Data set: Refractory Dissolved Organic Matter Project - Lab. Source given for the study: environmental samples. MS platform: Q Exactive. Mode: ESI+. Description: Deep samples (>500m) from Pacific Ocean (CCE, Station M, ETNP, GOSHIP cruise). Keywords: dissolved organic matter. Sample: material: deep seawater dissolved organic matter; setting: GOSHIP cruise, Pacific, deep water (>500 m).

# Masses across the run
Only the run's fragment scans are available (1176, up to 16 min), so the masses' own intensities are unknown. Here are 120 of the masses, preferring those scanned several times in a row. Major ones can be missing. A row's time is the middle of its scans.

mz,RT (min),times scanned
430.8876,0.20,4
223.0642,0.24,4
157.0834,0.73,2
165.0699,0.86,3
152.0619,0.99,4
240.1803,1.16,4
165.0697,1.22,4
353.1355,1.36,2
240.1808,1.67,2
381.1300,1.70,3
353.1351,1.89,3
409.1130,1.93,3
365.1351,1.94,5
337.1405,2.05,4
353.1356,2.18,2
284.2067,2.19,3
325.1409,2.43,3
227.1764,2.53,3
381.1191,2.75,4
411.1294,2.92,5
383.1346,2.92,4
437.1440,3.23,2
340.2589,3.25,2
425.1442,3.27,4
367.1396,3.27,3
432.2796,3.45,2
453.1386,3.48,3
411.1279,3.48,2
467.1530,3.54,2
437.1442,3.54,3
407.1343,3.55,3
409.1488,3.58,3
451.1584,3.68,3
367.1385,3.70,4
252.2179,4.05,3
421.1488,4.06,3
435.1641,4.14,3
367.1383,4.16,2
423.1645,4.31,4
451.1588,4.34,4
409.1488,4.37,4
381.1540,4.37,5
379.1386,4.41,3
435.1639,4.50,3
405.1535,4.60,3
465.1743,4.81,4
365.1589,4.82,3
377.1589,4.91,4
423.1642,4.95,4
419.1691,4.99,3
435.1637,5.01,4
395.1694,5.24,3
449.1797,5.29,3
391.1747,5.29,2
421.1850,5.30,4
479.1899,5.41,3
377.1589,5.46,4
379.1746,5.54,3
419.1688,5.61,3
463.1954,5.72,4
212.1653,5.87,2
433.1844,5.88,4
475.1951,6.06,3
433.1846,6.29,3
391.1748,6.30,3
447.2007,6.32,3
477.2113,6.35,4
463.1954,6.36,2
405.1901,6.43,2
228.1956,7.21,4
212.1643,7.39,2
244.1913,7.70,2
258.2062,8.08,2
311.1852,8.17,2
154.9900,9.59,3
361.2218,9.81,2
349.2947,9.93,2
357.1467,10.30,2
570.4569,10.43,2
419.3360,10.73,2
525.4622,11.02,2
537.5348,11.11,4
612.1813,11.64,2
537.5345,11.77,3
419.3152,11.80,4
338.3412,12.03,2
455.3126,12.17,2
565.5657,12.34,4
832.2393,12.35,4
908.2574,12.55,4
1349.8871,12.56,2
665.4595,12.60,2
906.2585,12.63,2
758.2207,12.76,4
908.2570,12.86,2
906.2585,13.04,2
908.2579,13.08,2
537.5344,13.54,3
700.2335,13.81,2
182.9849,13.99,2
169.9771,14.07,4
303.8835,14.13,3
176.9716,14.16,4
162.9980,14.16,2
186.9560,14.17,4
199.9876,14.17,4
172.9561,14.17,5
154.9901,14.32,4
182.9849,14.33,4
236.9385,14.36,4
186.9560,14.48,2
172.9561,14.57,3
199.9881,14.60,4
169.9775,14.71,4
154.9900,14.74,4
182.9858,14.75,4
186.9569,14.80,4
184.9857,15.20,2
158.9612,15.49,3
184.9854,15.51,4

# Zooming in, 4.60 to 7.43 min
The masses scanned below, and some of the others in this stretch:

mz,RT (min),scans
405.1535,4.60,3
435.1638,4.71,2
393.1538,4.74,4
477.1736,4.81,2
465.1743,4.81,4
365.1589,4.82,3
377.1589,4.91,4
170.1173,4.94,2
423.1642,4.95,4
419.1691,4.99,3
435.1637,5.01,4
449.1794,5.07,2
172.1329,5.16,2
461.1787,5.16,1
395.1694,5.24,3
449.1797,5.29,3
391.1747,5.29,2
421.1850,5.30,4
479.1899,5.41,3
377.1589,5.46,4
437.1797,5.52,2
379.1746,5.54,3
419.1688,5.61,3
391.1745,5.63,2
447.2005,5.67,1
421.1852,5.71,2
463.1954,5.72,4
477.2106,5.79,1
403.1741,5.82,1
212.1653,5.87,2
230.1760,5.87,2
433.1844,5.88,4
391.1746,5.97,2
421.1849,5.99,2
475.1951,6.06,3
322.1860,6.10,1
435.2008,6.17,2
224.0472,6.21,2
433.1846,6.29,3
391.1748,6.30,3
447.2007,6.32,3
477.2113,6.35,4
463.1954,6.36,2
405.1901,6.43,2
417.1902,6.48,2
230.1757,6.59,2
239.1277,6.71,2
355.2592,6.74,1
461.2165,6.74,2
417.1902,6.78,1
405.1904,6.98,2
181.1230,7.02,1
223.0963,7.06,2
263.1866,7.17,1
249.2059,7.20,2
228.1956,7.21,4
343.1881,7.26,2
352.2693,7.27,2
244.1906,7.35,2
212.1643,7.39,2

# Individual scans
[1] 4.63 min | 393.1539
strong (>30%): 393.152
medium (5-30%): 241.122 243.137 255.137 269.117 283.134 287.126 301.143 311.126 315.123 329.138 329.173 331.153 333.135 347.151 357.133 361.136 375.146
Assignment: Likely formula C20H24O8 ([M+H]+, ion C20H25O8+). Confidence 0.85.
Peaks: 393.152 = precursor; 357.133 = C20H21O6+ (2 H2O lost); 331.153 = C19H23O5+ (CH2O3 lost); 329.138 = C19H21O5+ (CH2O2 + H2O lost); 315.123 = C18H19O5+ (C2H6O3 lost); 311.126 = C19H19O4+; 301.143 = C18H21O4+ (C2H4O4 lost); 287.126 = C17H19O4+; 269.117 = C17H17O3+; 255.137 = C17H19O2+; 243.137 = C16H19O2+; 241.122 = C16H17O2+

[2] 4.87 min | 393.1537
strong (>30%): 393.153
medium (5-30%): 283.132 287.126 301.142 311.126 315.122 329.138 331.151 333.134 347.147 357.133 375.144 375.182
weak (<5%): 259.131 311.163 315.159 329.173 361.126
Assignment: Likely formula C20H24O8 ([M+H]+, ion C20H25O8+). Confidence 0.84.
Peaks: 393.153 = precursor; 375.144 = C20H23O7+ (H2O lost); 361.126 = C19H21O7+ (CH4O lost); 357.133 = C20H21O6+ (2 H2O lost); 347.147 = C19H23O6+ (CH2O2 lost); 329.138 = C19H21O5+ (CH2O2 + H2O lost); 315.159 = C19H23O4+ (CH2O4 lost); 315.122 = C18H19O5+ (C2H6O3 lost); 311.126 = C19H19O4+; 301.142 = C18H21O4+ (C2H4O4 lost); 287.126 = C17H19O4+; 283.132 = C18H19O3+; 259.131 = C16H19O3+

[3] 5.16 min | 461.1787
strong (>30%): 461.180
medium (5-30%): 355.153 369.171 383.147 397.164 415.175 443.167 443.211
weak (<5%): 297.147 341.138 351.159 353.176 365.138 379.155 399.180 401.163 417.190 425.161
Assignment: Best ion formula, uncertain: C24H29O9+. Another ion of the same compound would help confirm this. Confidence 0.74.
Peaks: 461.180 = precursor; 443.167 = C24H27O8+ (H2O lost); 417.190 = C23H29O7+ (CO2 lost); 415.175 = C23H27O7+ (CH2O2 lost); 399.180 = C23H27O6+ (CH2O3 lost); 397.164 = C23H25O6+ (CH2O2 + H2O lost); 383.147 = C22H23O6+ (C2H6O3 lost); 379.155 = C23H23O5+; 365.138 = C22H21O5+; 355.153 = C21H23O5+; 351.159 = C22H23O4+; 341.138 = C20H21O5+; 297.147 = C19H21O3+

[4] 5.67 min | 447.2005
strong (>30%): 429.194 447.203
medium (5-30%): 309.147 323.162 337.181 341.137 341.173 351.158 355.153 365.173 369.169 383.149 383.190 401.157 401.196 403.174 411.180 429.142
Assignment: Composition C24H31O8+; not identified further. Confidence 0.99.
Peaks: 447.203 = precursor; 411.180 = C24H27O6+ (2 H2O lost); 403.174 = C22H27O7+ (C2H4O lost); 401.196 = C23H29O6+ (CH2O2 lost); 401.157 = C22H25O7+ (C2H6O lost); 383.149 = C22H23O6+; 369.169 = C22H25O5+ (C2H6O3 lost); 365.173 = C23H25O4+; 355.153 = C21H23O5+ (C3H8O3 lost); 351.158 = C22H23O4+; 341.173 = C21H25O4+; 341.137 = C20H21O5+; 323.162 = C21H23O3+; 309.147 = C20H21O3+

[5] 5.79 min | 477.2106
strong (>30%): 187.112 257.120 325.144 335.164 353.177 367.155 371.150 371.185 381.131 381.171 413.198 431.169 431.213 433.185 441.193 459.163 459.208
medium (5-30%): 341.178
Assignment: Best ion formula, uncertain: C25H33O9+. A better scan would help confirm this.

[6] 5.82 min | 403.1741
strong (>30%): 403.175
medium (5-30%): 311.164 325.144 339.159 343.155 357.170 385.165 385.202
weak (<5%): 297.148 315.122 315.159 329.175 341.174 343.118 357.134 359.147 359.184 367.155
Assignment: Likely formula C22H26O7 ([M+H]+, ion C22H27O7+). Confidence 0.70.
Peaks: 403.175 = precursor; 385.165 = C22H25O6+ (H2O lost); 367.155 = C22H23O5+ (2 H2O lost); 359.184 = C21H27O5+ (CO2 lost); 359.147 = C20H23O6+ (C2H4O lost); 357.170 = C21H25O5+ (CH2O2 lost); 357.134 = C20H21O6+ (C2H6O lost); 343.118 = C19H19O6+ (C3H8O lost); 341.174 = C21H25O4+ (CH2O3 lost); 339.159 = C21H23O4+ (CH2O2 + H2O lost); 329.175 = C20H25O4+ (C2H2O3 lost); 315.159 = C19H23O4+ (C3H4O3 lost); 315.122 = C18H19O5+ (C4H8O2 lost); 311.164 = C20H23O3+ (C2H4O4 lost); 297.148 = C19H21O3+

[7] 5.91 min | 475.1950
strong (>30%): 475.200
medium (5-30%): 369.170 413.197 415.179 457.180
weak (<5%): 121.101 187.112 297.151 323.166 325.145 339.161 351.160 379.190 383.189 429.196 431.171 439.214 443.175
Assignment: Fragments with one fitting formula: 121.101 C9H13+.

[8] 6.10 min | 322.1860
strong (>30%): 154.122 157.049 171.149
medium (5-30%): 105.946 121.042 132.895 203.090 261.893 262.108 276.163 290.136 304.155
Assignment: Fragments with one fitting formula: 171.149 C9H19N2O+, 154.122 C9H16NO+.

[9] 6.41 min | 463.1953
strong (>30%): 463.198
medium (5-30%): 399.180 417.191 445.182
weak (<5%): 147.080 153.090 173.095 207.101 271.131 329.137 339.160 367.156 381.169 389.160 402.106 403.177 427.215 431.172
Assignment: Precursor loses CH2O2 + H2O to 399.180.

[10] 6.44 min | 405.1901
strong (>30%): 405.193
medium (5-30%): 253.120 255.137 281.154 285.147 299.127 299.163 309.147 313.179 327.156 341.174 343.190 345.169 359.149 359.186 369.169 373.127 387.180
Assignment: Precursor loses 2 H2O to 369.169, C2H6O to 359.149, C2H4O2 to 345.169, CH2O2 + H2O to 341.174. Tentative formulas, best first: C23H25N4O3+, score 0.10.

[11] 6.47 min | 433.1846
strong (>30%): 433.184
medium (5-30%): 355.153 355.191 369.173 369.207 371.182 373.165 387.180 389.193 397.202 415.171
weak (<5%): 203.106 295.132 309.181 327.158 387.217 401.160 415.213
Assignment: Composition C23H29O8+; not identified further. Confidence 0.91.
Peaks: 433.184 = precursor; 389.193 = C22H29O6+ (CO2 lost); 387.180 = C22H27O6+ (CH2O2 lost); 371.182 = C22H27O5+ (CH2O3 lost); 355.191 = C22H27O4+ (CH2O4 lost); 355.153 = C21H23O5+ (C2H6O3 lost); 327.158 = C20H23O4+; 295.132 = C19H19O3+; 203.106 = C13H15O2+

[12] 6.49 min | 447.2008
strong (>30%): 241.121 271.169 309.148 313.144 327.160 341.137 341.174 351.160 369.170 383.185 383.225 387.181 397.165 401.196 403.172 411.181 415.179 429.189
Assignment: Precursor loses H2O to 429.189, CH2O2 + H2O to 383.185, C6H8O6 to 271.169. Tentative formulas, best first: C25H27N4O4+, score 0.19.

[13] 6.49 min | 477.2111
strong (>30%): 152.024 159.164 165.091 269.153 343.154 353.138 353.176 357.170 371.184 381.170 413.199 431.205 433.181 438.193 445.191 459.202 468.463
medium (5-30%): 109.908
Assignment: Best ion formula, uncertain: C25H33O9+.

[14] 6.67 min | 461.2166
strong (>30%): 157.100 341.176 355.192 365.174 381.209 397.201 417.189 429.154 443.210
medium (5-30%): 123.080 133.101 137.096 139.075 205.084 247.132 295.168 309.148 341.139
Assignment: Best ion formula, uncertain: C25H33O8+. Confidence 0.84.
Peaks: 417.189 = C23H29O7+ (C2H4O lost); 397.201 = C24H29O5+ (CH2O2 + H2O lost); 365.174 = C23H25O4+; 341.139 = C20H21O5+; 309.148 = C20H21O3+; 295.168 = C20H23O2+; 247.132 = C15H19O3+; 205.084 = C12H13O3+; 157.100 = C12H13+; 139.075 = C8H11O2+; 137.096 = C9H13O+; 133.101 = C10H13+; 123.080 = C8H11O+

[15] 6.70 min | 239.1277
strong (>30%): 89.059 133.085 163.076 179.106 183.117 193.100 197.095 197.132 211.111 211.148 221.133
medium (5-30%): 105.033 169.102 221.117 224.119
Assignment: Composition C13H19O4+; not identified further. A better scan would help confirm this.

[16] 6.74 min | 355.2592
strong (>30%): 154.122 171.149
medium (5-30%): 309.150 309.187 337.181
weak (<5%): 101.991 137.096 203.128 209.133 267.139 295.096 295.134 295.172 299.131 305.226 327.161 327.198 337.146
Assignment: Fragments with one fitting formula: 171.149 C9H19N2O+, 154.122 C9H16NO+. Tentative formulas, best first: C19H35N2O4+, score 0.41.

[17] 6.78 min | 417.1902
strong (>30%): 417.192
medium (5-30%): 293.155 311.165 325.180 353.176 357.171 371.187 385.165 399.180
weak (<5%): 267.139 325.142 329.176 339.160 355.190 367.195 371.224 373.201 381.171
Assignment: Composition C23H29O7+; not identified further.

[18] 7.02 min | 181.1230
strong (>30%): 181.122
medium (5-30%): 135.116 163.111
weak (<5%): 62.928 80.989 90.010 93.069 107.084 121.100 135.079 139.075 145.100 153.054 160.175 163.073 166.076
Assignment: Likely formula C11H16O2 ([M+H]+, ion C11H17O2+). Confidence 0.72.
Peaks: 181.122 = precursor; 163.111 = C11H15O+ (H2O lost); 145.100 = C11H13+ (2 H2O lost); 139.075 = C8H11O2+ (C3H6 lost); 135.116 = C10H15+ (CH2O2 lost); 135.079 = C9H11O+ (C2H6O lost); 121.100 = C9H13+ (C2H4O2 lost); 107.084 = C8H11+ (C3H6O2 lost); 93.069 = C7H9+ (C4H8O2 lost)
Chance of each structure for C11H16O2 [M+H]+: Dihydroactinidiolide, CC1(C)CCCC2(C)OC(=O)C=C12, p=0.14; not listed, p=0.86

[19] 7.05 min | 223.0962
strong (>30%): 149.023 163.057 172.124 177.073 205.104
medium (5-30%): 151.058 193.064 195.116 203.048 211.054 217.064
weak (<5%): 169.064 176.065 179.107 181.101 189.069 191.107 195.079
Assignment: Composition C12H15O4+; not identified further.

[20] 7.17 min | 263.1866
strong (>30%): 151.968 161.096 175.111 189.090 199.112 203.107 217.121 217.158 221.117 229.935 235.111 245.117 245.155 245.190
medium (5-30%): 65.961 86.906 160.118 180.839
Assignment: Best ion formula, uncertain: C13H27O5+. A better scan would help confirm this.

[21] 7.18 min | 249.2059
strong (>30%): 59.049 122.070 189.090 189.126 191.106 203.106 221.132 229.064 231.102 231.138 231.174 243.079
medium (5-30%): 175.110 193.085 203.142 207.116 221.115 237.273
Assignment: Best ion formula, uncertain: C13H29O4+. The call may need more than this one scan.

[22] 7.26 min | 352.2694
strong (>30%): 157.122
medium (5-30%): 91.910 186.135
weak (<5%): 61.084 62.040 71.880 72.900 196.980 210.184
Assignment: Tentative formulas, best first: C17H38NO6+, score 0.45.

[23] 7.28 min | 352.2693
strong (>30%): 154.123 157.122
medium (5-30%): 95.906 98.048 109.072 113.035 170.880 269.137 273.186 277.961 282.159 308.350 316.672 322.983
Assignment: Not annotated.

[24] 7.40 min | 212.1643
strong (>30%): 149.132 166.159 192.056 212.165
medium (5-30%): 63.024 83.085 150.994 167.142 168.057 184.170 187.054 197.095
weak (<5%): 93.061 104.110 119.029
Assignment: Best ion formula, uncertain: C12H22NO2+. Confidence 0.89.
Peaks: 212.165 = precursor; 184.170 = C11H22NO+ (CO lost); 167.142 = C11H19O+ (CH3NO lost); 166.159 = C11H20N+ (CH2O2 lost); 149.132 = C11H17+ (CH5NO2 lost); 83.085 = C6H11+

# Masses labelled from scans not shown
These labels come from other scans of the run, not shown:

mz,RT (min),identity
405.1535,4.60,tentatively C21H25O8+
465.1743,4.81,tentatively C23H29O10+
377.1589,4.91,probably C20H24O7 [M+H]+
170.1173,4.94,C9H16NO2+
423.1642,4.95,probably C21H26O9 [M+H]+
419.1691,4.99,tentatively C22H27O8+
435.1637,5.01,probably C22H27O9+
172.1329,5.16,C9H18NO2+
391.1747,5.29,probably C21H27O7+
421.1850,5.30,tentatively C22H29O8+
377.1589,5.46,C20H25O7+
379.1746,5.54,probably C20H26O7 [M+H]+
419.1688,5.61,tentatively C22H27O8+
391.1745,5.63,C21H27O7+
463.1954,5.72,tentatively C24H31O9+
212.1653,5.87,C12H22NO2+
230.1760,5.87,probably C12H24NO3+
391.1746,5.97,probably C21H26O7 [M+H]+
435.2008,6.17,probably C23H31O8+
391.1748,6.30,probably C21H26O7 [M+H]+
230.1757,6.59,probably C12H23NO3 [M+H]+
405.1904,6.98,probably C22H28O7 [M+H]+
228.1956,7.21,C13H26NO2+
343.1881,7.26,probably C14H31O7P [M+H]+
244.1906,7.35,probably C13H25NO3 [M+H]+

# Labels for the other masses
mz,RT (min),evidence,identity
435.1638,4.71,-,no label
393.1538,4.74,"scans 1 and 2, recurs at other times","probably C20H24O8 [M+H]+ (perhaps background, or a peak's tail)"
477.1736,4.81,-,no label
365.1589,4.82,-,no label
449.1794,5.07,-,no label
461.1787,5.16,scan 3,tentatively C24H29O9+
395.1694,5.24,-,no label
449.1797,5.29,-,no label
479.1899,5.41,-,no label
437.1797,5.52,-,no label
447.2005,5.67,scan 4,C24H31O8+
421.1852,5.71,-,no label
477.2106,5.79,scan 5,tentatively C25H33O9+
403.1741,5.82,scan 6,probably C22H26O7 [M+H]+
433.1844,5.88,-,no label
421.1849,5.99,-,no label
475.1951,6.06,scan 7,no label
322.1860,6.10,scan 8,no label
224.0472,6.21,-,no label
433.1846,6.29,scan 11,C23H29O8+
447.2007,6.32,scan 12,no label
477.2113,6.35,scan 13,tentatively C25H33O9+
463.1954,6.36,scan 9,no label
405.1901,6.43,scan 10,no label
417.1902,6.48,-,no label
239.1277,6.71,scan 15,probably C13H19O4+
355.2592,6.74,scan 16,no label
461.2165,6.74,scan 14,tentatively C25H33O8+
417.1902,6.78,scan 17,probably C23H29O7+
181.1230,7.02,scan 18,probably C11H16O2 [M+H]+
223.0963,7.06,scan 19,probably C12H15O4+
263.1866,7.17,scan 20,tentatively C13H27O5+
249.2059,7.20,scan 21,tentatively C13H29O4+
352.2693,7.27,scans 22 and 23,no label
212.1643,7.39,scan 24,tentatively C12H22NO2+